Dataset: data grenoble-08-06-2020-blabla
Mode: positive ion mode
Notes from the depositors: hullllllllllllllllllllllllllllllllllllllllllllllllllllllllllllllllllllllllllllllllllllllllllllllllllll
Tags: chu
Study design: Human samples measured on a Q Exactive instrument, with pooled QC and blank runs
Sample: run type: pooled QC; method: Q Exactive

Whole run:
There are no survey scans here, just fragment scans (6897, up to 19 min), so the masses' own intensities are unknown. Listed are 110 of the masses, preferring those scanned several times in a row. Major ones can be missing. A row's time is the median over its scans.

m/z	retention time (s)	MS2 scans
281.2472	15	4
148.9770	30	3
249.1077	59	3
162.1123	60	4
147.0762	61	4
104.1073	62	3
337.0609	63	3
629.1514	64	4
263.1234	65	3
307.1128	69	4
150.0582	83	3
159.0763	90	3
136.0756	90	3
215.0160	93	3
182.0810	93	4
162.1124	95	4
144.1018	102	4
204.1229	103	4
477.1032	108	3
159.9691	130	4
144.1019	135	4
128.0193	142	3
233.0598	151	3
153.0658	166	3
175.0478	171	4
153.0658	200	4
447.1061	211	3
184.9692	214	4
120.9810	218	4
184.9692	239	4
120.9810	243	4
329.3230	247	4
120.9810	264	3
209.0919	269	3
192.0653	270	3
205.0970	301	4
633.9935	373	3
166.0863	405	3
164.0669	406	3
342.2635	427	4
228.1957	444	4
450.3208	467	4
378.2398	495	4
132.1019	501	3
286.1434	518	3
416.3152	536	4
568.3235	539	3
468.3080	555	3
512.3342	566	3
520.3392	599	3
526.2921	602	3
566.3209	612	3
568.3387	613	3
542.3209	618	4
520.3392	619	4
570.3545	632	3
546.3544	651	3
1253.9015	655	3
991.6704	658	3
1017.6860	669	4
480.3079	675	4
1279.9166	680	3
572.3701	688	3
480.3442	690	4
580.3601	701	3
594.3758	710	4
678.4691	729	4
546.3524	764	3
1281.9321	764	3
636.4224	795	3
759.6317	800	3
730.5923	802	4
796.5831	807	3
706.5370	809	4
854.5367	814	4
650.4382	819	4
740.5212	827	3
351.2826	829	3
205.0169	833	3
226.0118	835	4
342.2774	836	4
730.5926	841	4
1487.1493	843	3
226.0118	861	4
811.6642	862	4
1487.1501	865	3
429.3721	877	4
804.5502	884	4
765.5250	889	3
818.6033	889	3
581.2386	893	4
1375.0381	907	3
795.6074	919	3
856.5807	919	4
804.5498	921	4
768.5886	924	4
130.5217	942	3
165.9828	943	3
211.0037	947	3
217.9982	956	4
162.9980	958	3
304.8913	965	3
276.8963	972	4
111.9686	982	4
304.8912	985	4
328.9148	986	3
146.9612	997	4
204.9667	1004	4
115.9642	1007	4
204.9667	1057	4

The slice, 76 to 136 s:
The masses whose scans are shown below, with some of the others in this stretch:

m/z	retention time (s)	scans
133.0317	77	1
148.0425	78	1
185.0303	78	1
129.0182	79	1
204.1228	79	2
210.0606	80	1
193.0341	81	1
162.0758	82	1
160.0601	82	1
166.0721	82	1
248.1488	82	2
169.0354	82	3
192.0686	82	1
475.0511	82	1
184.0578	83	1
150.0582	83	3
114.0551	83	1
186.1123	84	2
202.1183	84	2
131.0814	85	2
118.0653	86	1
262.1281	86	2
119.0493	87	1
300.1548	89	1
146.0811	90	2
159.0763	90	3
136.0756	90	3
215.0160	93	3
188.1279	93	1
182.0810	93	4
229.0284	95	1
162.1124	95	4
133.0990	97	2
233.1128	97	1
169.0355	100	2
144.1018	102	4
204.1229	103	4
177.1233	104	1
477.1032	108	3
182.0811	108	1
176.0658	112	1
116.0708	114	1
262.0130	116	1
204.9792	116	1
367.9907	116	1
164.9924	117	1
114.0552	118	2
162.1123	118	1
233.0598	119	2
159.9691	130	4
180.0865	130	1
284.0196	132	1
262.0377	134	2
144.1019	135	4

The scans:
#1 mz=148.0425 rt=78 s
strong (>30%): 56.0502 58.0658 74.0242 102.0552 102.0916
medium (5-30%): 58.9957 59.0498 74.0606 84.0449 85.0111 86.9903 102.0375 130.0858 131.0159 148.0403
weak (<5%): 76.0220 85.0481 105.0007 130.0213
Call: Ion formula C5H10NO2S+; adduct and structure open. Estimated probability 0.94.
Peak assignments: m/z 56.0502 C3H6N+ (C2H4O2S lost); m/z 58.0658 C3H8N+ (C2H2O2S lost); m/z 58.9957 C2H3S+ (C3H7NO2 lost); m/z 59.0498 C3H7O+ (C2H3NOS lost); m/z 74.0242 C2H4NO2+ (C3H6S lost); m/z 74.0606 C3H8NO+ (C2H2OS lost); m/z 84.0449 C4H6NO+ (CH4OS lost); m/z 85.0111 C4H5S+ (CH5NO2 lost); m/z 86.9903 C3H3OS+ (C2H7NO lost); m/z 102.0375 C4H8NS+ (CH2O2 lost); m/z 102.0552 C4H8NO2+ (CH2S lost); m/z 105.0007 C3H5O2S+ (C2H5N lost); m/z 131.0159 C5H7O2S+ (NH3 lost)
Candidates, with the chance of each: 0.13 Methionine sulfoxide, C[S+]([O-])CCC(N)C(=O)O as [M+H-H2O]+; 0.03 S-Vinylcysteine, C=CSCC(N)C(=O)O as [M+H]+; 0.84 none of these

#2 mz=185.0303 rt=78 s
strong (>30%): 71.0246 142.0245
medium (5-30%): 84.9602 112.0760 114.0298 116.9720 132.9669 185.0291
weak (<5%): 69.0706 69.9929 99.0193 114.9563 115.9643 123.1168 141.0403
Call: C5H5N4O4+; most likely C5H4N4O4 as [M+H]+. No structure assigned. Estimated probability 0.96. Likely class: Imidazopyrimidines.
Peak assignments: m/z 69.9929 C2NO2+ (C3H5N3O2 lost); m/z 71.0246 C2H3N2O+ (C3H2N2O3 lost); m/z 114.0298 C3H4N3O2+ (C2HNO2 lost); m/z 142.0245 C4H4N3O3+ (HNCO lost); m/z 185.0291 precursor
Candidates for C5H4N4O4 [M+H]+, with the chance of each: 0.36 5-Hydroxyisourate, O=C1N=C(O)C2(O)NC(O)=NC2=N1; 0.22 1,3,6,8-Tetraazaspiro[4.4]nonane-2,4,7,9-tetrone, O=C1NC(=O)C2(N1)NC(=O)NC2=O; 0.10 4-hydroxy-3,9-dihydropurine-2,6,8-trione, O=C1N=C2C(=O)NC(=O)NC2(O)N1; 0.07 O=C1NC(=O)C23NC(=O)NC2(N1)O3; 0.07 8,8-dihydroxy-3H-purine-2,6-dione, O=c1[nH]c(=O)c2c([nH]1)=NC(O)(O)N=2; 0.18 none of these

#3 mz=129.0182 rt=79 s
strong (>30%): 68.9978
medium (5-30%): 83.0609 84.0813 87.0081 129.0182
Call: Ion formula C5H5O4+; adduct and structure open. This ion alone may not settle the call. Estimated probability 0.98.
Peak assignments: m/z 68.9978 C3HO2+ (C2H4O2 lost); m/z 87.0081 C3H3O3+ (C2H2O lost); m/z 129.0182 precursor

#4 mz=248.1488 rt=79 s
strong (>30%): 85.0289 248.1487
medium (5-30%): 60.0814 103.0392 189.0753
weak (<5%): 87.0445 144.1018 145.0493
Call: Lipid CAR 4:0;O (C11H21NO5, [M+H]+), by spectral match.
Peak assignments: m/z 60.0814 C3H10N+ (C8H12O5 lost); m/z 85.0289 C4H5O2+ (C7H17NO3 lost); m/z 103.0392 C4H7O3+ (C7H15NO2 lost); m/z 144.1018 C7H14NO2+ (C4H8O3 lost); m/z 189.0753 C8H13O5+ (C3H9N lost); m/z 248.1487 precursor

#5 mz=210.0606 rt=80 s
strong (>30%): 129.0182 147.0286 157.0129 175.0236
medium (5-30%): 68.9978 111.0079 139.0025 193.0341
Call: Citric acid, C6H8O7, [M+NH4]+, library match (level 2). SMILES O=C(O)CC(O)(CC(=O)O)C(=O)O.
Peak assignments: m/z 68.9978 C3HO2+; m/z 111.0079 C5H3O3+; m/z 129.0182 C5H5O4+; m/z 147.0286 C5H7O5+ (CH5NO2 lost); m/z 157.0129 C6H5O5+ (2 H2O + NH3 lost); m/z 175.0236 C6H7O6+ (H2O + NH3 lost); m/z 193.0341 C6H9O7+ (NH3 lost)

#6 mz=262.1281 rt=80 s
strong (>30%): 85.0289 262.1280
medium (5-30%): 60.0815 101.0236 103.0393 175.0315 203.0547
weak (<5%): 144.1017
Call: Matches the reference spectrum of CAR 4:1;O2: C11H19NO6, ion [M+H]+.
Peak assignments: m/z 60.0815 C3H10N+; m/z 85.0289 C4H5O2+ (C7H15NO4 lost); m/z 101.0236 C4H5O3+ (C7H15NO3 lost); m/z 103.0393 C4H7O3+ (C7H13NO3 lost); m/z 144.1017 C7H14NO2+ (C4H6O4 lost); m/z 203.0547 C8H11O6+ (C3H9N lost); m/z 262.1280 precursor

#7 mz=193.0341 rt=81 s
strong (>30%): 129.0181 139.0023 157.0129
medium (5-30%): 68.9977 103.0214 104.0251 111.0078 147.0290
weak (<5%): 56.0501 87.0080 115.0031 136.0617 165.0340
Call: Elutes with scan 5, and together they fit one molecule, C6H8O7, as [M+NH4]+ there and [M+H]+ here. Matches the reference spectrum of Citric acid. Formula C6H8O7, ion [M+H]+, structure O=C(O)CC(O)(CC(=O)O)C(=O)O.
Peak assignments: m/z 68.9977 C3HO2+ (C3H8O5 lost); m/z 87.0080 C3H3O3+ (C3H6O4 lost); m/z 111.0078 C5H3O3+; m/z 115.0031 C4H3O4+ (C2H6O3 lost); m/z 129.0181 C5H5O4+ (CH2O2 + H2O lost); m/z 147.0290 C5H7O5+ (CH2O2 lost); m/z 157.0129 C6H5O5+ (2 H2O lost)

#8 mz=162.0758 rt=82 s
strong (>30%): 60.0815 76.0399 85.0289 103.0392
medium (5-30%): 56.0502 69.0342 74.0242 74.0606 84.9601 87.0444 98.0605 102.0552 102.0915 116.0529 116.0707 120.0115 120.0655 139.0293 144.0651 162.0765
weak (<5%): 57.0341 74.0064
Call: C6H12NO4+; most likely C6H11NO4 as [M+H]+. No structure assigned. Estimated probability 0.84.
Peak assignments: m/z 56.0502 C3H6N+ (C3H6O4 lost); m/z 57.0341 C3H5O+ (C3H7NO3 lost); m/z 60.0815 C3H10N+ (C3H2O4 lost); m/z 69.0342 C4H5O+ (C2H7NO3 lost); m/z 74.0242 C2H4NO2+ (C4H8O2 lost); m/z 74.0606 C3H8NO+ (C3H4O3 lost); m/z 76.0399 C2H6NO2+ (C4H6O2 lost); m/z 85.0289 C4H5O2+ (C2H7NO2 lost); m/z 87.0444 C4H7O2+ (C2H5NO2 lost); m/z 98.0605 C5H8NO+ (CH2O2 + H2O lost); m/z 102.0552 C4H8NO2+ (C2H4O2 lost); m/z 103.0392 C4H7O3+ (C2H5NO lost); m/z 116.0707 C5H10NO2+ (CH2O2 lost); m/z 120.0655 C4H10NO3+ (C2H2O lost); m/z 144.0651 C6H10NO3+ (H2O lost); m/z 162.0765 precursor
Candidates for C6H11NO4 [M+H]+, with the chance of each: 0.15 N-acetyl-threonine, CC(=O)NC(C(=O)O)C(C)O; 0.10 3-hydroxybutyroyl glycine, CC(O)CC(=O)NCC(=O)O; 0.75 none of these

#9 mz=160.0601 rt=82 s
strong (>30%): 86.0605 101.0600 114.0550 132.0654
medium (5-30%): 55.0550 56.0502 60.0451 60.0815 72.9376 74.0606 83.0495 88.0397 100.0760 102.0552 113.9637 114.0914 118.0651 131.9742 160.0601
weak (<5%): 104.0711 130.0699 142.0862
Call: Ion formula C6H10NO4+; adduct and structure open. May be an in-source fragment. Estimated probability 0.99.
Peak assignments: m/z 55.0550 C4H7+ (C2H3NO4 lost); m/z 56.0502 C3H6N+ (C3H4O4 lost); m/z 60.0451 C2H6NO+ (C4H4O3 lost); m/z 60.0815 C3H10N+ (C3O4 lost); m/z 74.0606 C3H8NO+ (C3H2O3 lost); m/z 83.0495 C5H7O+ (CH3NO3 lost); m/z 86.0605 C4H8NO+ (C2H2O3 lost); m/z 88.0397 C3H6NO2+ (C3H4O2 lost); m/z 101.0600 C5H9O2+ (CHNO2 lost); m/z 102.0552 C4H8NO2+ (C2H2O2 lost); m/z 114.0550 C5H8NO2+ (CH2O2 lost); m/z 132.0654 C5H10NO3+ (CO lost); m/z 160.0601 precursor

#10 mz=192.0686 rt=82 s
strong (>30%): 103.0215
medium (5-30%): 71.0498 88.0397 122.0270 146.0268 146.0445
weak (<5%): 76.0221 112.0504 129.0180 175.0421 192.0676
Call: C7H14NO3S+; most likely C7H13NO3S as [M+H]+. No structure assigned. Estimated probability 0.99.
Peak assignments: m/z 71.0498 C4H7O+ (C3H7NO2S lost); m/z 88.0397 C3H6NO2+ (C4H8OS lost); m/z 103.0215 C4H7OS+ (C3H7NO2 lost); m/z 122.0270 C3H8NO2S+ (C4H6O lost); m/z 146.0268 C5H8NO2S+ (C2H6O lost); m/z 175.0421 C7H11O3S+ (NH3 lost); m/z 192.0676 precursor
Candidates for C7H13NO3S [M+H]+, with the chance of each: 0.18 CC(=O)CCSCC(N)C(=O)O (in silico); 0.06 2-(4-hydroxybut-2-enylamino)-3-sulfanylpropanoic acid, O=C(O)C(CS)NCC=CCO; 0.04 2-amino-3-(4-oxobutan-2-ylsulfanyl)propanoic acid, CC(CC=O)SCC(N)C(=O)O; 0.72 none of these

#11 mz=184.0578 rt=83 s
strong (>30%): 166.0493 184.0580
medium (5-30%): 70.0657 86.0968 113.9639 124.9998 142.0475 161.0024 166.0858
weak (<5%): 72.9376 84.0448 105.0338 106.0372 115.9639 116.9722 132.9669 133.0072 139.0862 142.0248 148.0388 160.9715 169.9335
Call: Comes out with scan 8, and together they fit one molecule, C6H11NO4, as [M+H]+ there and [M+Na]+ here. So this ion is probably C6H11NNaO4+.

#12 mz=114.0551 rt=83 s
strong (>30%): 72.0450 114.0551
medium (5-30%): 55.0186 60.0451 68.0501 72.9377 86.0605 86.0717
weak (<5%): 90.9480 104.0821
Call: Ion formula C5H8NO2+; adduct and structure open. Estimated probability 1.00.
Peak assignments: m/z 55.0186 C3H3O+ (C2H5NO lost); m/z 60.0451 C2H6NO+ (C3H2O lost); m/z 68.0501 C4H6N+ (CH2O2 lost); m/z 72.0450 C3H6NO+ (C2H2O lost); m/z 86.0605 C4H8NO+ (CO lost); m/z 114.0551 precursor
Candidates, with the chance of each: 0.06 N-formyl-N-methylprop-2-enamide, C=CC(=O)N(C)C=O as [M+H]+; 0.05 N-Acetyl-beta-alanine, CC(=O)NCCC(=O)O as [M+H-H2O]+; 0.03 N-ethenyl-N-formylacetamide, C=CN(C=O)C(C)=O as [M+H]+; 0.03 Glutarimide, O=C1CCCC(=O)N1 as [M+H]+; 0.83 none of these

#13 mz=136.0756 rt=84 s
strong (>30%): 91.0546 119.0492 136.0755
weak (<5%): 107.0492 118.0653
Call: Ion formula C8H10NO+; adduct and structure open. May be an in-source fragment. Estimated probability 1.00.
Peak assignments: m/z 91.0546 C7H7+ (CH3NO lost); m/z 118.0653 C8H8N+ (H2O lost); m/z 119.0492 C8H7O+ (NH3 lost); m/z 136.0755 precursor

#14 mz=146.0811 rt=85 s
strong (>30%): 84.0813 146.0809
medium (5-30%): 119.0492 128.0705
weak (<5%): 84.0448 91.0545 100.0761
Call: C6H12NO3+; most likely C6H11NO3 as [M+H]+. No structure assigned. Estimated probability 0.82.
Peak assignments: m/z 84.0813 C5H10N+ (CH2O3 lost); m/z 128.0705 C6H10NO2+ (H2O lost); m/z 146.0809 precursor

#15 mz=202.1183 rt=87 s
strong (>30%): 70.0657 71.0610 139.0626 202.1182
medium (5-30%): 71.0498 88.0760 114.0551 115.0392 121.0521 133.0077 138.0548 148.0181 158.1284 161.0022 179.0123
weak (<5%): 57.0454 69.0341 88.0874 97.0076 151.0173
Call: Tentatively 2-Oxo-5-(3,3-dimethylguanidine-1-yl)pentanoic acid, CN(C)C(N)=NCCCC(=O)C(=O)O or a related isomer (C8H15N3O3, [M+H]+). Estimated probability 0.52.
Peak assignments: m/z 57.0454 C2H5N2+ (C6H11NO3 lost); m/z 69.0341 C4H5O+ (C4H11N3O2 lost); m/z 70.0657 C4H8N+ (C4H8N2O3 lost); m/z 71.0498 C4H7O+ (C4H9N3O2 lost); m/z 71.0610 C3H7N2+ (C5H9NO3 lost); m/z 88.0760 C4H10NO+ (C4H6N2O2 lost); m/z 114.0551 C5H8NO2+ (C3H8N2O lost); m/z 115.0392 C5H7O3+ (C3H9N3 lost); m/z 121.0521 C7H7NO+•; m/z 138.0548 C7H8NO2+; m/z 139.0626 C7H9NO2+•; m/z 158.1284 C7H16N3O+ (CO2 lost); m/z 202.1182 precursor
Candidates for C8H15N3O3 [M+H]+, with the chance of each: 0.44 2-Oxo-5-(3,3-dimethylguanidine-1-yl)pentanoic acid, CN(C)C(N)=NCCCC(=O)C(=O)O; 0.30 5-(3,3'-dimethylguanidino)-2-oxopentanoate, CN=C(NC)NCCCC(=O)C(=O)O; 0.26 none of these

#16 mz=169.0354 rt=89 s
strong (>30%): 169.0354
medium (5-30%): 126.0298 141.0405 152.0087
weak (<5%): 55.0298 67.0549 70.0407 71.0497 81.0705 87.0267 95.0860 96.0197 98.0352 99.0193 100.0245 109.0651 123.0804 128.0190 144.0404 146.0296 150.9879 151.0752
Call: Likely Uric acid, O=c1[nH]c(=O)c2[nH]c(O)nc2[nH]1 (C5H4N4O3, [M+H]+). Estimated probability 0.85. Likely class: Imidazopyrimidines.
Peak assignments: m/z 55.0298 C2H3N2+ (C3H2N2O3 lost); m/z 96.0197 C3H2N3O+ (C2H3NO2 lost); m/z 98.0352 C3H4N3O+ (C2HNO2 lost); m/z 99.0193 C3H3N2O2+ (C2H2N2O lost); m/z 126.0298 C4H4N3O2+ (HNCO lost); m/z 141.0405 C4H5N4O2+ (CO lost); m/z 169.0354 precursor
Candidates for C5H4N4O3 [M+H]+, with the chance of each: 0.85 Uric acid, O=c1[nH]c(=O)c2[nH]c(O)nc2[nH]1; 0.04 2,4-dihydro-1H-pyrazolo[4,3-d]pyrimidine-3,5,7-trione, O=c1[nH]c(=O)c2[nH][nH]c(=O)c2[nH]1; 0.11 none of these

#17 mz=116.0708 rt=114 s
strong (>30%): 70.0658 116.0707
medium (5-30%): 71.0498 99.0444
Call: C5H10NO2+; most likely C5H9NO2 as [M+H]+. No structure assigned. Estimated probability 0.83.
Peak assignments: m/z 70.0658 C4H8N+ (CH2O2 lost); m/z 71.0498 C4H7O+ (CH3NO lost); m/z 99.0444 C5H7O2+ (NH3 lost); m/z 116.0707 precursor
Candidates for C5H9NO2 [M+H]+, with the chance of each: 0.06 4-aminopent-4-enoic acid, C=C(N)CCC(=O)O; 0.04 6-aminooxan-2-one, NC1CCCC(=O)O1; 0.03 Proline, O=C(O)C1CCCN1; 0.87 none of these

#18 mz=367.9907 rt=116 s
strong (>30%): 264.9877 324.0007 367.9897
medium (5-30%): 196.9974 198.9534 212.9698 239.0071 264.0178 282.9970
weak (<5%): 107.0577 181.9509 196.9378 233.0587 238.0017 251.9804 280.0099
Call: Probably not a sample metabolite as such: iron adduct ion, FeC9H14NO11+. Estimated probability 0.80.

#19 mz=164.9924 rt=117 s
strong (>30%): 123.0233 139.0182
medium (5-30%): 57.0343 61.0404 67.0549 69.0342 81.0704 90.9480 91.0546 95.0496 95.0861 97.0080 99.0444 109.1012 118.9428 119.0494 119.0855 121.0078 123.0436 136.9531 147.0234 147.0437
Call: Formula: undetermined. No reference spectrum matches.

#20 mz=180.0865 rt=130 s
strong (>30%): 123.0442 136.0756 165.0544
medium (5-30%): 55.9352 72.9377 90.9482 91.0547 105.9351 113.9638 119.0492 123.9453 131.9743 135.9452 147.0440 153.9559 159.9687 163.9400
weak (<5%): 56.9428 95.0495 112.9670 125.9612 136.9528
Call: Best ion formula, uncertain: C6H14NO5+. This ion alone may not settle the call. Some main peaks are unassigned, so the spectrum may be mixed.

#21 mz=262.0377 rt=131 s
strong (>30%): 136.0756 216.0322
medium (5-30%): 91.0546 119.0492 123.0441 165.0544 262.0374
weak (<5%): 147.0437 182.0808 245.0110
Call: Likely tyrosine O-sulfate, NC(Cc1ccc(OS(=O)(=O)O)cc1)C(=O)O (C9H11NO6S, [M+H]+). Estimated probability 0.77.
Peak assignments: m/z 91.0546 C7H7+ benzyl/tropylium; m/z 119.0492 C8H7O+ (CH5NO5S lost); m/z 123.0441 C7H7O2+ (C2H5NO4S lost); m/z 136.0756 C8H10NO+ tyrosine immonium; m/z 165.0544 C9H9O3+ (H3NO3S lost); m/z 182.0808 C9H12NO3+ (SO3 lost); m/z 216.0322 C8H10NO4S+ (CH2O2 lost); m/z 262.0374 precursor
Candidates for C9H11NO6S [M+H]+, with the chance of each: 0.77 tyrosine O-sulfate, NC(Cc1ccc(OS(=O)(=O)O)cc1)C(=O)O; 0.23 none of these

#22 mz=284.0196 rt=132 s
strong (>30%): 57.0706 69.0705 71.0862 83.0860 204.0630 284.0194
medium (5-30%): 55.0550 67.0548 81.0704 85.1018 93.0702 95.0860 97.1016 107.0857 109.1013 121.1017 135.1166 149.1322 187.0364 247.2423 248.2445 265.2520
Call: Appears at about the same time as scan 21, and the two masses fit one molecule, C9H11NO6S, as [M+H]+ there and [M+Na]+ here. So this ion is probably C9H11NNaO6S+.
Peak assignments: m/z 55.0550 C4H7+; m/z 57.0706 C4H9+; m/z 67.0548 C5H7+; m/z 69.0705 C5H9+; m/z 81.0704 C6H9+; m/z 83.0860 C6H11+; m/z 93.0702 C7H9+ (C2H2NNaO6S lost); m/z 95.0860 C7H11+ (C2NNaO6S lost); m/z 107.0857 C8H11+ (CNNaO6S lost); m/z 187.0364 C9H8NaO3+ (H3NO3S lost); m/z 204.0630 C9H11NNaO3+ (SO3 lost); m/z 284.0194 precursor
Candidates for C9H11NO6S [M+Na]+, with the chance of each: 0.15 tyrosine O-sulfate, NC(Cc1ccc(OS(=O)(=O)O)cc1)C(=O)O; 0.85 none of these

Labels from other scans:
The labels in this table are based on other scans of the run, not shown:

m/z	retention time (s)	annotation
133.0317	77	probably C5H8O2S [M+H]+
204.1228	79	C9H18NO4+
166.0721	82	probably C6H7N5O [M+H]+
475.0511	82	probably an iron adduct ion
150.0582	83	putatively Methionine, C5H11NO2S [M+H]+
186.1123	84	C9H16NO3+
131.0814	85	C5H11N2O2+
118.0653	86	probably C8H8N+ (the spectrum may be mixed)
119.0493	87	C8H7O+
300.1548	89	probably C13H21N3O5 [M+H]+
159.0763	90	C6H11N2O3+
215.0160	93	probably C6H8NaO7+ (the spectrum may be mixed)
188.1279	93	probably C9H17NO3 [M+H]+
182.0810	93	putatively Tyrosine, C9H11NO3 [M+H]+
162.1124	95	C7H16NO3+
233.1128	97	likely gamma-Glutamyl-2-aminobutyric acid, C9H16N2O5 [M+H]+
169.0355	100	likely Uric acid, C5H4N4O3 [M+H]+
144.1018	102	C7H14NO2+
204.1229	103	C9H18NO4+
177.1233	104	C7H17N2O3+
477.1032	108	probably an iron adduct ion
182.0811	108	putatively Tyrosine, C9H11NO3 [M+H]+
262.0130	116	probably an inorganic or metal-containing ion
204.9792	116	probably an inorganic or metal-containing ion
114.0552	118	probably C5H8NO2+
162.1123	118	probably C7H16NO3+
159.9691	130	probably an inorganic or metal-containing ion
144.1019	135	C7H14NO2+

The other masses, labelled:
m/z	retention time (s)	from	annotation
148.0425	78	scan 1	C5H10NO2S+
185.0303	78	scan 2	probably C5H4N4O4 [M+H]+
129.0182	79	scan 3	probably C5H5O4+
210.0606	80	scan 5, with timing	probably [M+NH4]+ of the molecule that gives 193.0341 (putatively Citric acid)
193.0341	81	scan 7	putatively Citric acid, C6H8O7 [M+H]+
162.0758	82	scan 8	probably C6H11NO4 [M+H]+
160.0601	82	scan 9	C6H10NO4+
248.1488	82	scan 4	putatively CAR 4:0;O, C11H21NO5 [M+H]+
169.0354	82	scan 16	likely Uric acid, C5H4N4O3 [M+H]+
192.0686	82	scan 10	probably C7H13NO3S [M+H]+
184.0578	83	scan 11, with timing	probably [M+Na]+ of the molecule that gives 162.0758 (C6H11NO4)
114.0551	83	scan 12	C5H8NO2+
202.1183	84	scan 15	tentatively 2-Oxo-5-(3,3-dimethylguanidine-1-yl)pentanoic acid or an isomer, C8H15N3O3 [M+H]+
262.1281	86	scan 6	putatively CAR 4:1;O2, C11H19NO6 [M+H]+
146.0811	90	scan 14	probably C6H11NO3 [M+H]+
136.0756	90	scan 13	C8H10NO+
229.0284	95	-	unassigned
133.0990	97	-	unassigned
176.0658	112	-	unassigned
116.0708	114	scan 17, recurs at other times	probably C5H9NO2 [M+H]+ (perhaps background, or a peak's tail)
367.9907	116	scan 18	probably an iron adduct ion
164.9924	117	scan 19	unassigned
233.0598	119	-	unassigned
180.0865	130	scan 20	tentatively C6H14NO5+ (the spectrum may be mixed)
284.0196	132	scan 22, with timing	probably [M+Na]+ of the molecule that gives 262.0377 (likely tyrosine O-sulfate)
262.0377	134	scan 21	likely tyrosine O-sulfate, C9H11NO6S [M+H]+

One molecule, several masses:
- At 81 s, 2 masses probably come from one molecule, putatively Citric acid (C6H8O7): 193.0341 [M+H]+ and 210.0606 [M+NH4]+.
- At 82 s, 2 masses probably come from one molecule, C6H11NO4: 162.0758 [M+H]+ and 184.0578 [M+Na]+.
- At 134 s, 2 masses probably come from one molecule, likely tyrosine O-sulfate (C9H11NO6S): 262.0377 [M+H]+ and 284.0196 [M+Na]+.